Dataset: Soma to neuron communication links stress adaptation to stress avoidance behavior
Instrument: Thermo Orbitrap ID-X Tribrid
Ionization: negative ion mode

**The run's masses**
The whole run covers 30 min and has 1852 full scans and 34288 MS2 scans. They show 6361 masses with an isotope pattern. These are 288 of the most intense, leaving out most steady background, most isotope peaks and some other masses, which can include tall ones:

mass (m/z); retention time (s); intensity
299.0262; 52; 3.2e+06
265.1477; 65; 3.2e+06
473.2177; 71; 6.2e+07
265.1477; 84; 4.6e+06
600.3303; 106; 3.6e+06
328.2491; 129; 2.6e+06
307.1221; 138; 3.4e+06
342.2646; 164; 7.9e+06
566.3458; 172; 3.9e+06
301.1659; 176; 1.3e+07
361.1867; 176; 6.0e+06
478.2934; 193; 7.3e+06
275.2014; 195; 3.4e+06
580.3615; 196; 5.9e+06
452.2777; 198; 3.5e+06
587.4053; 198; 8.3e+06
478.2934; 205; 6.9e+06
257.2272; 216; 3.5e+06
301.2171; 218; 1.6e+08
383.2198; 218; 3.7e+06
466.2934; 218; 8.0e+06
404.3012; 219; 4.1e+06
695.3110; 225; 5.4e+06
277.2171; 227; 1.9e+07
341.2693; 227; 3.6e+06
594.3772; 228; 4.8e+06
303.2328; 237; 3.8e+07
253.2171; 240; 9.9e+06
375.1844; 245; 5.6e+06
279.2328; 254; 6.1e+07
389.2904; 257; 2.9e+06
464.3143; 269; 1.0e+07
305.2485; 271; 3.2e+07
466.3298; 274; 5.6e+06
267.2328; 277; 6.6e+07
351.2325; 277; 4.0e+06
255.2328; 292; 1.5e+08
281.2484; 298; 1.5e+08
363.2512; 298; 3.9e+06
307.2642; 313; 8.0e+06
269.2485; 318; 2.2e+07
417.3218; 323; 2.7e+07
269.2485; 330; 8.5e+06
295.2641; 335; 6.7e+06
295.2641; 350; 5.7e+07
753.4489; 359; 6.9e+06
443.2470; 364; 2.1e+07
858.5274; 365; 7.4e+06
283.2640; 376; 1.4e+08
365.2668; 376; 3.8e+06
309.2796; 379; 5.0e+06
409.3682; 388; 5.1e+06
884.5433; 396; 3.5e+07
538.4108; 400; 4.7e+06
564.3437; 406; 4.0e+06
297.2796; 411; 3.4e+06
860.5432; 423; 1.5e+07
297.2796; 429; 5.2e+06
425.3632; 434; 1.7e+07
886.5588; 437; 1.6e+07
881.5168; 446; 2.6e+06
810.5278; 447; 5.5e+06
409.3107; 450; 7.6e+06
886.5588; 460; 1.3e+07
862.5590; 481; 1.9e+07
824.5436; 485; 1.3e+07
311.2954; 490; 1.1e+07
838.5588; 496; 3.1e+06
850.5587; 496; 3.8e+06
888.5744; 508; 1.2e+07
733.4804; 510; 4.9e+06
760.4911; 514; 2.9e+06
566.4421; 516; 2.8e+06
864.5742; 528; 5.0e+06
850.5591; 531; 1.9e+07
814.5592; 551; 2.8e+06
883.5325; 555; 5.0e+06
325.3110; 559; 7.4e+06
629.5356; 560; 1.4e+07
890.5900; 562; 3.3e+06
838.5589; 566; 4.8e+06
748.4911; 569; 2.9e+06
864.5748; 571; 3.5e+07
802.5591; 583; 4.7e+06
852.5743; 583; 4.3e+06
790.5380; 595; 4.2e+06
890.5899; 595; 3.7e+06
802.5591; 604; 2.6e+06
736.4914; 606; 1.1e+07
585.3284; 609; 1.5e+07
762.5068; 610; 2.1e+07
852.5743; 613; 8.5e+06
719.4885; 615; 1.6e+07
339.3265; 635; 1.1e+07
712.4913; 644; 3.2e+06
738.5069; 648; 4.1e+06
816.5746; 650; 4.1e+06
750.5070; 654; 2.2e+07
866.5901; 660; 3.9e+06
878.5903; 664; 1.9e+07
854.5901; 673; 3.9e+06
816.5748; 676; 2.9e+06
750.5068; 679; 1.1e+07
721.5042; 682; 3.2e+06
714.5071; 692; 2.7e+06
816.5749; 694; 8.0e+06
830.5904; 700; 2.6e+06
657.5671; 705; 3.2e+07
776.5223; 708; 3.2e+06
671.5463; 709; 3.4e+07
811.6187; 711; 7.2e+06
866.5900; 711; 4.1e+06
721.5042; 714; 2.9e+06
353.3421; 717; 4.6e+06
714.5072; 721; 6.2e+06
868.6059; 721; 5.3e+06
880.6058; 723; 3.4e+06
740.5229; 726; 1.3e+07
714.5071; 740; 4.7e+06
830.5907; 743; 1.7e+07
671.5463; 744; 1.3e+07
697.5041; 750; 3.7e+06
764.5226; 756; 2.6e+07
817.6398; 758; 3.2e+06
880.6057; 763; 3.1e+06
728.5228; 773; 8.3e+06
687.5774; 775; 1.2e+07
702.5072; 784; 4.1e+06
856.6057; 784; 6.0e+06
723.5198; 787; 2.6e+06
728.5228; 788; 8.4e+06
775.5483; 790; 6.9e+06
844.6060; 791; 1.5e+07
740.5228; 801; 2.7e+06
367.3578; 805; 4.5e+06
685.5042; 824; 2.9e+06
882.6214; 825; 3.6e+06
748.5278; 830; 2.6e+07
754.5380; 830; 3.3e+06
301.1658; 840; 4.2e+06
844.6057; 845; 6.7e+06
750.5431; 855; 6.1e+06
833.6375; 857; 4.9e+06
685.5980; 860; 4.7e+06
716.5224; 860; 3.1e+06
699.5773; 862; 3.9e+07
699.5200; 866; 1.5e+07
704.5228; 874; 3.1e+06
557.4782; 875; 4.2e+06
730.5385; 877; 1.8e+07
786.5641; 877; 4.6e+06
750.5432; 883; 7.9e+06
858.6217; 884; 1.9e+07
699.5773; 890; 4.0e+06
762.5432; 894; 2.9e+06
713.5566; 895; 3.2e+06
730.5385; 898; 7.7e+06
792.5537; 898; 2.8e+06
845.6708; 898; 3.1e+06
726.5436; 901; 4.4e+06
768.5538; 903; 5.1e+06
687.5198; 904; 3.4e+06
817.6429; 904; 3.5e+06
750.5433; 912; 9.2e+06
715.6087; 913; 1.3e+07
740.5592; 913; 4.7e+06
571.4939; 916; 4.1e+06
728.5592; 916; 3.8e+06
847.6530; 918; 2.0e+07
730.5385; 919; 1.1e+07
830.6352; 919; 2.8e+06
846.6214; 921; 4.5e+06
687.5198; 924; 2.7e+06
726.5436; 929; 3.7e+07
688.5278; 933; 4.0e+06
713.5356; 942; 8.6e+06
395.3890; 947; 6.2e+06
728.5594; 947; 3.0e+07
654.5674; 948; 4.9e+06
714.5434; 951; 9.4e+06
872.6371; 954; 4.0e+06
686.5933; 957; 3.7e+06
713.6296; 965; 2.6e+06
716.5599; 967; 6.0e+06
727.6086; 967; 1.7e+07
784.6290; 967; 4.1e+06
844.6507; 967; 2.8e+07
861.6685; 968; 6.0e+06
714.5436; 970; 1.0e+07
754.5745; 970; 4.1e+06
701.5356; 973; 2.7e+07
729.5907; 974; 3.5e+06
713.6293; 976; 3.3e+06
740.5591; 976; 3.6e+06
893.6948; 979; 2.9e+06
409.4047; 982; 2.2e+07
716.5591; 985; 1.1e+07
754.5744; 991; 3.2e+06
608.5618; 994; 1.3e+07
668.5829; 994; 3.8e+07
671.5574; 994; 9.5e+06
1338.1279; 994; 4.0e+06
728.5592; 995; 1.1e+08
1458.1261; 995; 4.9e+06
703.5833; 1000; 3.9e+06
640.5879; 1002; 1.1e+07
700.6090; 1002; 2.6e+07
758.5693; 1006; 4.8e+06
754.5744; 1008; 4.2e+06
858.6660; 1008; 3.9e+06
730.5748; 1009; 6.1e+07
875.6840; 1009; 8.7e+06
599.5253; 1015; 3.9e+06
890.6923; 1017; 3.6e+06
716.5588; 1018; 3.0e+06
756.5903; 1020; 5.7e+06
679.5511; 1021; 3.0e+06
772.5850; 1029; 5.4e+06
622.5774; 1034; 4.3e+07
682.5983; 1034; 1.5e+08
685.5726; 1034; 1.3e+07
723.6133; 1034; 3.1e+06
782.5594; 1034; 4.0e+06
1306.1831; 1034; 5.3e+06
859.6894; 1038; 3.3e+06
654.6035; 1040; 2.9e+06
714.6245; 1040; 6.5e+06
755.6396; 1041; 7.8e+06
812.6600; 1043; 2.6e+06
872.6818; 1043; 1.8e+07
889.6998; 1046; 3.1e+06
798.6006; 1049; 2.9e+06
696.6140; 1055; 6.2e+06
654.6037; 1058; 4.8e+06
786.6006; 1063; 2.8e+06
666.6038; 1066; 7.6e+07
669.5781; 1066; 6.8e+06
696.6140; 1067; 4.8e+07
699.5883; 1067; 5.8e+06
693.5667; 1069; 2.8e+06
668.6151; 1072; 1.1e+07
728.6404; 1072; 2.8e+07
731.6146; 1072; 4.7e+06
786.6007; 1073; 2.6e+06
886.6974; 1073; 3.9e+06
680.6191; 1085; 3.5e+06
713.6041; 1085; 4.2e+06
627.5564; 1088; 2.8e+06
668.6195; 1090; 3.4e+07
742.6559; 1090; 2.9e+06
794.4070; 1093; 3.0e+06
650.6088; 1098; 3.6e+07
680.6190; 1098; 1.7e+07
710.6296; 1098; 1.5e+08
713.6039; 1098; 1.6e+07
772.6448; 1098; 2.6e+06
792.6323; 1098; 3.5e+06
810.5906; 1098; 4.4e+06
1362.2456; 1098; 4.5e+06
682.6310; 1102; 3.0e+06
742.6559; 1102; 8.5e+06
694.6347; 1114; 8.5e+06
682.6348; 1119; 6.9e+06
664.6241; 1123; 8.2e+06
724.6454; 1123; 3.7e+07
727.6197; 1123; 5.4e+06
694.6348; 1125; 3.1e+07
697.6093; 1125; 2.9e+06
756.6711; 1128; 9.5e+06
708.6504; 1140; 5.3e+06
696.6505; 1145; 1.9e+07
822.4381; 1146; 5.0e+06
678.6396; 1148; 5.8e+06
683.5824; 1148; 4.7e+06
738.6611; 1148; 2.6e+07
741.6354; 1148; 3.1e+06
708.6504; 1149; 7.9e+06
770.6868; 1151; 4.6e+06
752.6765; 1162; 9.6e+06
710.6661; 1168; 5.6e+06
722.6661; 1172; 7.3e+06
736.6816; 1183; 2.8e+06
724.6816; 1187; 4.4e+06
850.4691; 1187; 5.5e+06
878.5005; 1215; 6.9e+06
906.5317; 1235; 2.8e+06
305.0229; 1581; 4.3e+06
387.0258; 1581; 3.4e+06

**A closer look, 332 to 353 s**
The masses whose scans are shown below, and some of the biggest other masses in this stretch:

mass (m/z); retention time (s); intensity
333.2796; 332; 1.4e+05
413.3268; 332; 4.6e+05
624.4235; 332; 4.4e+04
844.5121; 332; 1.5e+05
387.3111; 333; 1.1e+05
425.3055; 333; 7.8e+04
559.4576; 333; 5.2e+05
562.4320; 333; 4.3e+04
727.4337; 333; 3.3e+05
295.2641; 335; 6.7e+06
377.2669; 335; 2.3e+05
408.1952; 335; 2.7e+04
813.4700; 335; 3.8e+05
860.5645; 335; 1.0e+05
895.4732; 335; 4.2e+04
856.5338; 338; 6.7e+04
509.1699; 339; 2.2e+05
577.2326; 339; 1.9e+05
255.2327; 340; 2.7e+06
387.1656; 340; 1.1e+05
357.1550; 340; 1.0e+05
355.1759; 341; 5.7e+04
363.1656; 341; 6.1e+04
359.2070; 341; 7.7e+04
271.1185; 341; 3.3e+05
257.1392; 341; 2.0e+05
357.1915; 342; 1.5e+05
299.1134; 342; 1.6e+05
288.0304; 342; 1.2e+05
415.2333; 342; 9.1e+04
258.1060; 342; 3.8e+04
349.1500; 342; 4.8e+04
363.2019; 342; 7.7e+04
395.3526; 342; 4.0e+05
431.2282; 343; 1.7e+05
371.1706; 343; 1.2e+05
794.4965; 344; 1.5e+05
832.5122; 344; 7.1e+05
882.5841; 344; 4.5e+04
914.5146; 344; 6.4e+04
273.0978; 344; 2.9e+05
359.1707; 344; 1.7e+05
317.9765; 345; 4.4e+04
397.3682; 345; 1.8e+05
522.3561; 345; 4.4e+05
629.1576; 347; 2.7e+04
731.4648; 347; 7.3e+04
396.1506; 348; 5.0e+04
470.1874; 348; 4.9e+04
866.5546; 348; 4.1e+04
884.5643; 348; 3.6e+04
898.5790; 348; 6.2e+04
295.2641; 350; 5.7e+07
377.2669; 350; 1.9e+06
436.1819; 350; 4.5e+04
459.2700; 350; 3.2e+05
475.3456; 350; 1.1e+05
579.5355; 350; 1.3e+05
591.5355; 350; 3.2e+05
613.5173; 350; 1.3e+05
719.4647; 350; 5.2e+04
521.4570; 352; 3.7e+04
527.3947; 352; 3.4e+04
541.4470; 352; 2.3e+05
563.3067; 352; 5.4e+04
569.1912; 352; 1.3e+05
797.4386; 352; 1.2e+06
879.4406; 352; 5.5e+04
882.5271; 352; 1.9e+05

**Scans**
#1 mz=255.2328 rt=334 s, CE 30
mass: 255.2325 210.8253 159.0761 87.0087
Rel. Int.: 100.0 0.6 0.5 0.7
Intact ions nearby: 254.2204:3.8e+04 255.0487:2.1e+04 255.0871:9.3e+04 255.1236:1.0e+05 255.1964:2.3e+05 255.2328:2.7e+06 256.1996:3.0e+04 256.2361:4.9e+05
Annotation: Best ion formula, uncertain: C16H31O2-. This scan alone may not settle the call.

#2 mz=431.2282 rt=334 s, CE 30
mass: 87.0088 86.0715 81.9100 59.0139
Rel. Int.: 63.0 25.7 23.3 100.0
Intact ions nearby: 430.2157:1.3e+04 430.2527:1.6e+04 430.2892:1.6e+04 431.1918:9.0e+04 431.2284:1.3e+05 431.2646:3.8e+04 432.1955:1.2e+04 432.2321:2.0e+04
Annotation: Ion formula C21H35O9-; adduct and structure open. This scan alone may not settle the call. The spectrum may be mixed.
Annotated peaks: 87.0088 C3H3O3- | 59.0139 C2H3O2-

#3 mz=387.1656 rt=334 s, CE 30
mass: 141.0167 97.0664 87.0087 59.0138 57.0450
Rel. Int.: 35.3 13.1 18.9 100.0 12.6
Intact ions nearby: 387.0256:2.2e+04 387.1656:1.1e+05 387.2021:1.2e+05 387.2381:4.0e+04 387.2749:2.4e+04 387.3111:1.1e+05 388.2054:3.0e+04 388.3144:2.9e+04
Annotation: Best ion formula, uncertain: C18H27O9-. The spectrum may be mixed.
Annotated peaks: 97.0664 C6H9O- | 87.0087 C3H3O3- | 59.0138 C2H3O2-

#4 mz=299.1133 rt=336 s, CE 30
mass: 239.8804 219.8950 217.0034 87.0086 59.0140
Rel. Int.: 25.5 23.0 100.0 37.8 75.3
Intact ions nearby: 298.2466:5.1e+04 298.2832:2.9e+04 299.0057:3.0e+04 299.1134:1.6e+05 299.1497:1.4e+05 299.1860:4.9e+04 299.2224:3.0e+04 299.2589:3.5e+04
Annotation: Best ion formula, uncertain: C14H19O7-. This scan alone may not settle the call. The spectrum may be mixed.

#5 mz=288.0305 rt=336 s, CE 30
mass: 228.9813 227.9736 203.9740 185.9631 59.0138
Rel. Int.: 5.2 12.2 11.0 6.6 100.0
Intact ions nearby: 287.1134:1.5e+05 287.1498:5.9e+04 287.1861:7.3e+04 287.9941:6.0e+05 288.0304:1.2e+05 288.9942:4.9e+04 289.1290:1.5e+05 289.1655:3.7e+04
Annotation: Formula candidates: C11H12Cl2N3O2-, score 0.50. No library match. The spectrum may be mixed.

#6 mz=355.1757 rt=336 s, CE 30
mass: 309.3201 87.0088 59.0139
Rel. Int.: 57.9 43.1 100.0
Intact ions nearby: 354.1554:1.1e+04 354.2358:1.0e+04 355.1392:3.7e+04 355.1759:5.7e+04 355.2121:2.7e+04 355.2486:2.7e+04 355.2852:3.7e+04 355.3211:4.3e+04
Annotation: Best ion formula, uncertain: C18H27O7-. The spectrum may be mixed.
Annotated peaks: 87.0088 C3H3O3- | 59.0139 C2H3O2-

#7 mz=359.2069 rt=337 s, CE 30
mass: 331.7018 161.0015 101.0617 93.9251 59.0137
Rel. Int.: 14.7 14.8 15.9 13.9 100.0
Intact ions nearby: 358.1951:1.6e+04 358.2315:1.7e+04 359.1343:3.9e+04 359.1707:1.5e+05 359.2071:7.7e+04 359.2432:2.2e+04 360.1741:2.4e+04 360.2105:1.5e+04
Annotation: Ion formula C18H31O7-; adduct and structure open.
Annotated peaks: 101.0617 C5H9O2- | 59.0137 C2H3O2-

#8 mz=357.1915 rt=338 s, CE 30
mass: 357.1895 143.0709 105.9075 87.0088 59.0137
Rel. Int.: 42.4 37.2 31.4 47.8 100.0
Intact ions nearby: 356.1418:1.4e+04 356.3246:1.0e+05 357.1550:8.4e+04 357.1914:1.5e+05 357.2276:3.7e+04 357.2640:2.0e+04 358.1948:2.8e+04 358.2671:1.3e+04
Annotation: Ion formula C18H29O7-; adduct and structure open.
Annotated peaks: 357.1895 C18H29O7- (precursor) | 143.0709 C7H11O3- | 87.0088 C3H3O3- | 59.0137 C2H3O2-

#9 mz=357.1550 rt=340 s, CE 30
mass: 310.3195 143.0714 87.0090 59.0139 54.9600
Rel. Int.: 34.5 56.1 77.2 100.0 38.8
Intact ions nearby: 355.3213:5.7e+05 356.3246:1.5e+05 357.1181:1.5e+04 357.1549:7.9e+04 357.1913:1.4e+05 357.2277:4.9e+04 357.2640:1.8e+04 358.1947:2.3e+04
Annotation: Ion formula C17H25O8-; adduct and structure open.
Annotated peaks: 143.0714 C7H11O3- | 87.0090 C3H3O3- | 59.0139 C2H3O2-

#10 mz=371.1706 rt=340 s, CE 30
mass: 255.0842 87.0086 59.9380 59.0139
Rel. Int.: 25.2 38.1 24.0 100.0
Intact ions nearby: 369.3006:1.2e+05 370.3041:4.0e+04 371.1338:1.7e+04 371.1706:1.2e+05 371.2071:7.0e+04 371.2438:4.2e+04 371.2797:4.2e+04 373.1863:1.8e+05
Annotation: Ion formula C18H27O8-; adduct and structure open.
Annotated peaks: 87.0086 C3H3O3- | 59.0139 C2H3O2-

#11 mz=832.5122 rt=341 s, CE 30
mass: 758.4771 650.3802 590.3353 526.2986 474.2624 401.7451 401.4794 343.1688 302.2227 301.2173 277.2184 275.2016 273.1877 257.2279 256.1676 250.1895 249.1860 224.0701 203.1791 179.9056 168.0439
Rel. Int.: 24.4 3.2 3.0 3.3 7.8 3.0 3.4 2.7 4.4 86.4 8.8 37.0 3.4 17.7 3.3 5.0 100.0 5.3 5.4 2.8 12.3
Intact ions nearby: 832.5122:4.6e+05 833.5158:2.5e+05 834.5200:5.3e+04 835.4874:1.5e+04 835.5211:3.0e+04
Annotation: [M+CH3COO]- of PC 36:8, C44H72NO8P (rule-based lipid annotation).
Annotated peaks: 758.4771 C43H69NO8P- | 474.2624 C23H41NO7P- | 301.2173 C20H29O2- | 275.2016 C18H27O2- | 257.2279 C19H29- | 249.1860 C16H25O2- | 224.0701 C7H15NO5P- | 168.0439 C4H11NO4P-

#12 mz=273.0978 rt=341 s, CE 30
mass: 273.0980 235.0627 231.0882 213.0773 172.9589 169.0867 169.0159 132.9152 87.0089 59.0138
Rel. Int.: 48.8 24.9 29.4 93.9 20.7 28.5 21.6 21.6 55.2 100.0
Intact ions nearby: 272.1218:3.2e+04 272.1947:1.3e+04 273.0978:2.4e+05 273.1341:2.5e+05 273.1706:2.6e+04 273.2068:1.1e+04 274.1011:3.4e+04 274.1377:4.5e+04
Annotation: Ion formula C12H17O7-; adduct and structure open.
Annotated peaks: 273.0980 C12H17O7- (precursor) | 231.0882 C10H15O6- | 213.0773 C10H13O5- | 169.0867 C9H13O3- | 87.0089 C3H3O3- | 59.0138 C2H3O2-

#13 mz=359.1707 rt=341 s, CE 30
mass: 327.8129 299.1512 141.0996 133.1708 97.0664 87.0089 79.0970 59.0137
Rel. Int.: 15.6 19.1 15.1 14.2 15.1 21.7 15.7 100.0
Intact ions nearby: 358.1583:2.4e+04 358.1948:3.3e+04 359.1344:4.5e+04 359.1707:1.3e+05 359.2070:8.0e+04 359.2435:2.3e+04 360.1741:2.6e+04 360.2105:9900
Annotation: Ion formula C17H27O8-; adduct and structure open.
Annotated peaks: 97.0664 C6H9O- | 87.0089 C3H3O3- | 59.0137 C2H3O2-

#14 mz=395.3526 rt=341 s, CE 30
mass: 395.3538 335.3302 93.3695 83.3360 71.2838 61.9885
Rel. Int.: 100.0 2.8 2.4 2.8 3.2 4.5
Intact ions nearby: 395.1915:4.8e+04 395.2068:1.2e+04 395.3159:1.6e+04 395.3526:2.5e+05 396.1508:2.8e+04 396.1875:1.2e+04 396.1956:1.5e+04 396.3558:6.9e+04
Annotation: Best ion formula, uncertain: C25H47O3-. This scan alone may not settle the call.

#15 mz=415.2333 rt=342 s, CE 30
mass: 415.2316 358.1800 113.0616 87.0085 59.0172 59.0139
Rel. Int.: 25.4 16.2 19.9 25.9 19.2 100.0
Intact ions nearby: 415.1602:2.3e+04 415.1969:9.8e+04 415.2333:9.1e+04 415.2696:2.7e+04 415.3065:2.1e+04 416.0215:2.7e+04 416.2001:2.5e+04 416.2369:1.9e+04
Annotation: Ion formula C21H35O8-; adduct and structure open.
Annotated peaks: 415.2316 C21H35O8- (precursor) | 113.0616 C6H9O2- | 87.0085 C3H3O3- | 59.0139 C2H3O2-

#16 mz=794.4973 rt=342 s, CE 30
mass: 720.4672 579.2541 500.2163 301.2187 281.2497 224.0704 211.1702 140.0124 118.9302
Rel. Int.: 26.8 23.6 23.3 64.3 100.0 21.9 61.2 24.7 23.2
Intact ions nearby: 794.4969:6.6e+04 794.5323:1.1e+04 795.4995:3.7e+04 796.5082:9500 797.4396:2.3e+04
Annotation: Best ion formula, uncertain: C43H73NO10P-. This scan alone may not settle the call.

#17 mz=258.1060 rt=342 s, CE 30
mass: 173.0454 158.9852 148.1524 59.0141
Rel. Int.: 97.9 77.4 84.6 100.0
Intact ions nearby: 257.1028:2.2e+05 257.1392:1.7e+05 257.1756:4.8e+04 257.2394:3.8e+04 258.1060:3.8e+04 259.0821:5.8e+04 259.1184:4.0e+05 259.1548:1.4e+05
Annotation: Ion formula C12H17O6-; adduct and structure open. What was isolated is the M+1 isotope of that ion. The spectrum may be mixed.

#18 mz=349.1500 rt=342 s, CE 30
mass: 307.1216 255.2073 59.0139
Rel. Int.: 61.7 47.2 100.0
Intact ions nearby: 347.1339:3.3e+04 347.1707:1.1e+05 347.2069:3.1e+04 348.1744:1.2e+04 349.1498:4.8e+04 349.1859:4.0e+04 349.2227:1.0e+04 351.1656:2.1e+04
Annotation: Best ion formula, uncertain: C15H25O9-. Some main peaks are unassigned, so the spectrum may be mixed. The spectrum may be mixed.

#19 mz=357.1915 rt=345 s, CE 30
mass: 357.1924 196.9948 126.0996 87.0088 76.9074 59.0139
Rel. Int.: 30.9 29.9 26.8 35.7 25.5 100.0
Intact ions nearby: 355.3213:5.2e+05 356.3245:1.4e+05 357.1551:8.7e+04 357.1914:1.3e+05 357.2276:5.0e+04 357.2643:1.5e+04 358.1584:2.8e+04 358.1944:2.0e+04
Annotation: Best ion formula, uncertain: C18H29O7-. The spectrum may be mixed.
Annotated peaks: 357.1924 C18H29O7- (precursor) | 87.0088 C3H3O3- | 59.0139 C2H3O2-

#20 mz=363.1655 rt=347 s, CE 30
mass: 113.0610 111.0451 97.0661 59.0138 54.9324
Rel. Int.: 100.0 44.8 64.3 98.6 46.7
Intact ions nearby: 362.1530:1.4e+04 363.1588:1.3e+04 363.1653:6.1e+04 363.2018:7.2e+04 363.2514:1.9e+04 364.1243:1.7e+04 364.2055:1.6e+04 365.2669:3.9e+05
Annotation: Ion formula C16H27O9-; adduct and structure open.
Annotated peaks: 113.0610 C6H9O2- | 111.0451 C6H7O2- | 97.0661 C6H9O- | 59.0138 C2H3O2-

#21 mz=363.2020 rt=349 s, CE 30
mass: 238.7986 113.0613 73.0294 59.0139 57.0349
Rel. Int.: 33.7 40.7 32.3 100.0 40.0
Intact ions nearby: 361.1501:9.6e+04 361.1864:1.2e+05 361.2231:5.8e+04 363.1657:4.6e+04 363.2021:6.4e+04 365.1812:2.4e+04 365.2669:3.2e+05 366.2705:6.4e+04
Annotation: Ion formula C17H31O8-; adduct and structure open.
Annotated peaks: 113.0613 C6H9O2- | 73.0294 C3H5O2- | 59.0139 C2H3O2- | 57.0349 C3H5O-

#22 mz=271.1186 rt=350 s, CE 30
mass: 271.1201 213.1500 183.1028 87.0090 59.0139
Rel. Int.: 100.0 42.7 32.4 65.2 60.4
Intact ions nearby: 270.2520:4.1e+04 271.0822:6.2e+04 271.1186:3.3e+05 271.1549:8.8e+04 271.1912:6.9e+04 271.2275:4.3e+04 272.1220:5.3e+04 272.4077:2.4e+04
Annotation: Best ion formula, uncertain: C13H19O6-.
Annotated peaks: 271.1201 C13H19O6- (precursor) | 183.1028 C10H15O3- | 87.0090 C3H3O3- | 59.0139 C2H3O2-

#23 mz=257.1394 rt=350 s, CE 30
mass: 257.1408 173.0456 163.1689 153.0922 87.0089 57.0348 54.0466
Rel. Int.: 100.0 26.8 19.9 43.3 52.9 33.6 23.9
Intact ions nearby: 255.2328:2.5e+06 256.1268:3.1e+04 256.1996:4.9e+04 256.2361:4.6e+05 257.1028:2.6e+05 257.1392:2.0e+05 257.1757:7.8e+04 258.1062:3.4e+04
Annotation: Ion formula C13H21O5-; adduct and structure open. This scan alone may not settle the call. The spectrum may be mixed.
Annotated peaks: 257.1408 C13H21O5- (precursor) | 173.0456 C7H9O5- | 153.0922 C9H13O2- | 87.0089 C3H3O3- | 57.0348 C3H5O-

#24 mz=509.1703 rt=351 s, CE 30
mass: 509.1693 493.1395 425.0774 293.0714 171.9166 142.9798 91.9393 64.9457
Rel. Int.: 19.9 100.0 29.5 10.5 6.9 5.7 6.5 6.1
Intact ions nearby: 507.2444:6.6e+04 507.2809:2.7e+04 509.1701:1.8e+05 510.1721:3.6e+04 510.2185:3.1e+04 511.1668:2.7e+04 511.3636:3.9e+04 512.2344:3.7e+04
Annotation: Formula candidates: C22H29N4O8S-, score 0.31; C30H25N2O6-, score 0.08. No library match.

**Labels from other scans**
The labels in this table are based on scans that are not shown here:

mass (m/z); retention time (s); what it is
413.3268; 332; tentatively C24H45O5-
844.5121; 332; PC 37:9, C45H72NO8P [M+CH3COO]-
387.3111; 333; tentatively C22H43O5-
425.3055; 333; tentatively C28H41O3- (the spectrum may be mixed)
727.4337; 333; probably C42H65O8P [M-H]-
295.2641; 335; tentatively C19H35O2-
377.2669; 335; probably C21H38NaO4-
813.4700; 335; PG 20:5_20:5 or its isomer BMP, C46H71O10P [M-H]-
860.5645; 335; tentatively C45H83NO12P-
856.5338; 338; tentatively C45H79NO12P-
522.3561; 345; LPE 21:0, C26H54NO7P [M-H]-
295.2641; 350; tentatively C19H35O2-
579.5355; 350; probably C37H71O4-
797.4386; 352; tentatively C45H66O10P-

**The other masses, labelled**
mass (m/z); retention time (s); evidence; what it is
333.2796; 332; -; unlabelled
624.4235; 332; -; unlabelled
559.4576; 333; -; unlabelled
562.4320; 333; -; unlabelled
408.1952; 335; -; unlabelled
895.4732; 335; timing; probably [M-H+CH3COONa]- of the molecule that gives 813.4700 (PG 20:5_20:5 or its isomer BMP)
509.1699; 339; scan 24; unlabelled
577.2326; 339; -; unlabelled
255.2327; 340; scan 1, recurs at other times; tentatively C16H31O2- (perhaps background, or a peak's tail)
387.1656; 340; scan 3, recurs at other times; tentatively C18H27O9- (the spectrum may be mixed) (perhaps background, or a peak's tail)
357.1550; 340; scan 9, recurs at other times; C17H25O8- (perhaps background, or a peak's tail)
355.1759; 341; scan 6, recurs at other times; tentatively C18H27O7- (the spectrum may be mixed) (perhaps background, or a peak's tail)
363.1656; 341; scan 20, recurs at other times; C16H27O9- (perhaps background, or a peak's tail)
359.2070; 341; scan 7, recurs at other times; C18H31O7- (perhaps background, or a peak's tail)
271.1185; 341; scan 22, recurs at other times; tentatively C13H19O6- (perhaps background, or a peak's tail)
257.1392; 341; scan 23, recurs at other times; probably C13H21O5- (the spectrum may be mixed) (perhaps background, or a peak's tail)
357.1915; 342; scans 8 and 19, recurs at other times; C18H29O7- (perhaps background, or a peak's tail)
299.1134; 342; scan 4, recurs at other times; tentatively C14H19O7- (the spectrum may be mixed) (perhaps background, or a peak's tail)
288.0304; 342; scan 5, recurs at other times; unlabelled (perhaps background, or a peak's tail)
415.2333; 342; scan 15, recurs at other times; C21H35O8- (perhaps background, or a peak's tail)
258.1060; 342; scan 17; perhaps an isotope peak of C12H17O6-
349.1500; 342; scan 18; tentatively C15H25O9- (the spectrum may be mixed)
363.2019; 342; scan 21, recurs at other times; C17H31O8- (perhaps background, or a peak's tail)
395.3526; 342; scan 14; tentatively C25H47O3-
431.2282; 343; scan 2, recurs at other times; probably C21H35O9- (the spectrum may be mixed) (perhaps background, or a peak's tail)
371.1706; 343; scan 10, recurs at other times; C18H27O8- (perhaps background, or a peak's tail)
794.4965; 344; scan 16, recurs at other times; tentatively C43H73NO10P- (perhaps background, or a peak's tail)
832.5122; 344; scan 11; PC 36:8, C44H72NO8P [M+CH3COO]-
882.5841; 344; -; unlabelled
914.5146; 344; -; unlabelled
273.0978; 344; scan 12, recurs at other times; C12H17O7- (perhaps background, or a peak's tail)
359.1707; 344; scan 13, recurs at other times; C17H27O8- (perhaps background, or a peak's tail)
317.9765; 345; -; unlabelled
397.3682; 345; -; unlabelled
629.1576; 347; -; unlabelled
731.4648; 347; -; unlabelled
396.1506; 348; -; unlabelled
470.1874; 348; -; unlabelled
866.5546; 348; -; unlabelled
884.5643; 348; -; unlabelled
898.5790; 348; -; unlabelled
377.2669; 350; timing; probably [M-H+CH3COONa]- of the molecule that gives 295.2641 (tentatively C19H36O2)
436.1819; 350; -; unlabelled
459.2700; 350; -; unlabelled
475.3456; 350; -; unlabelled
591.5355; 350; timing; probably [2M-H]- of the molecule that gives 295.2641 (tentatively C19H36O2)
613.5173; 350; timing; probably [2M+Na-2H]- of the molecule that gives 295.2641 (tentatively C19H36O2)
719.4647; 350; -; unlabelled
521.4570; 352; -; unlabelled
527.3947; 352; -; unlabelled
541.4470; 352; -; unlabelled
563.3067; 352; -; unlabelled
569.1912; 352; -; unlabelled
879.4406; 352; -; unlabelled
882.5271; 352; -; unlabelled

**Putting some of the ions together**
- At 335 s, 2 masses probably come from one molecule, PG 20:5_20:5 or its isomer BMP (C46H71O10P): 813.4700 [M-H]- and 895.4732 [M-H+CH3COONa]-.
- At 350 s, 4 masses probably come from one molecule, C19H36O2: 295.2641 [M-H]-, 377.2669 [M-H+CH3COONa]-, 591.5355 [2M-H]- and 613.5173 [2M+Na-2H]-.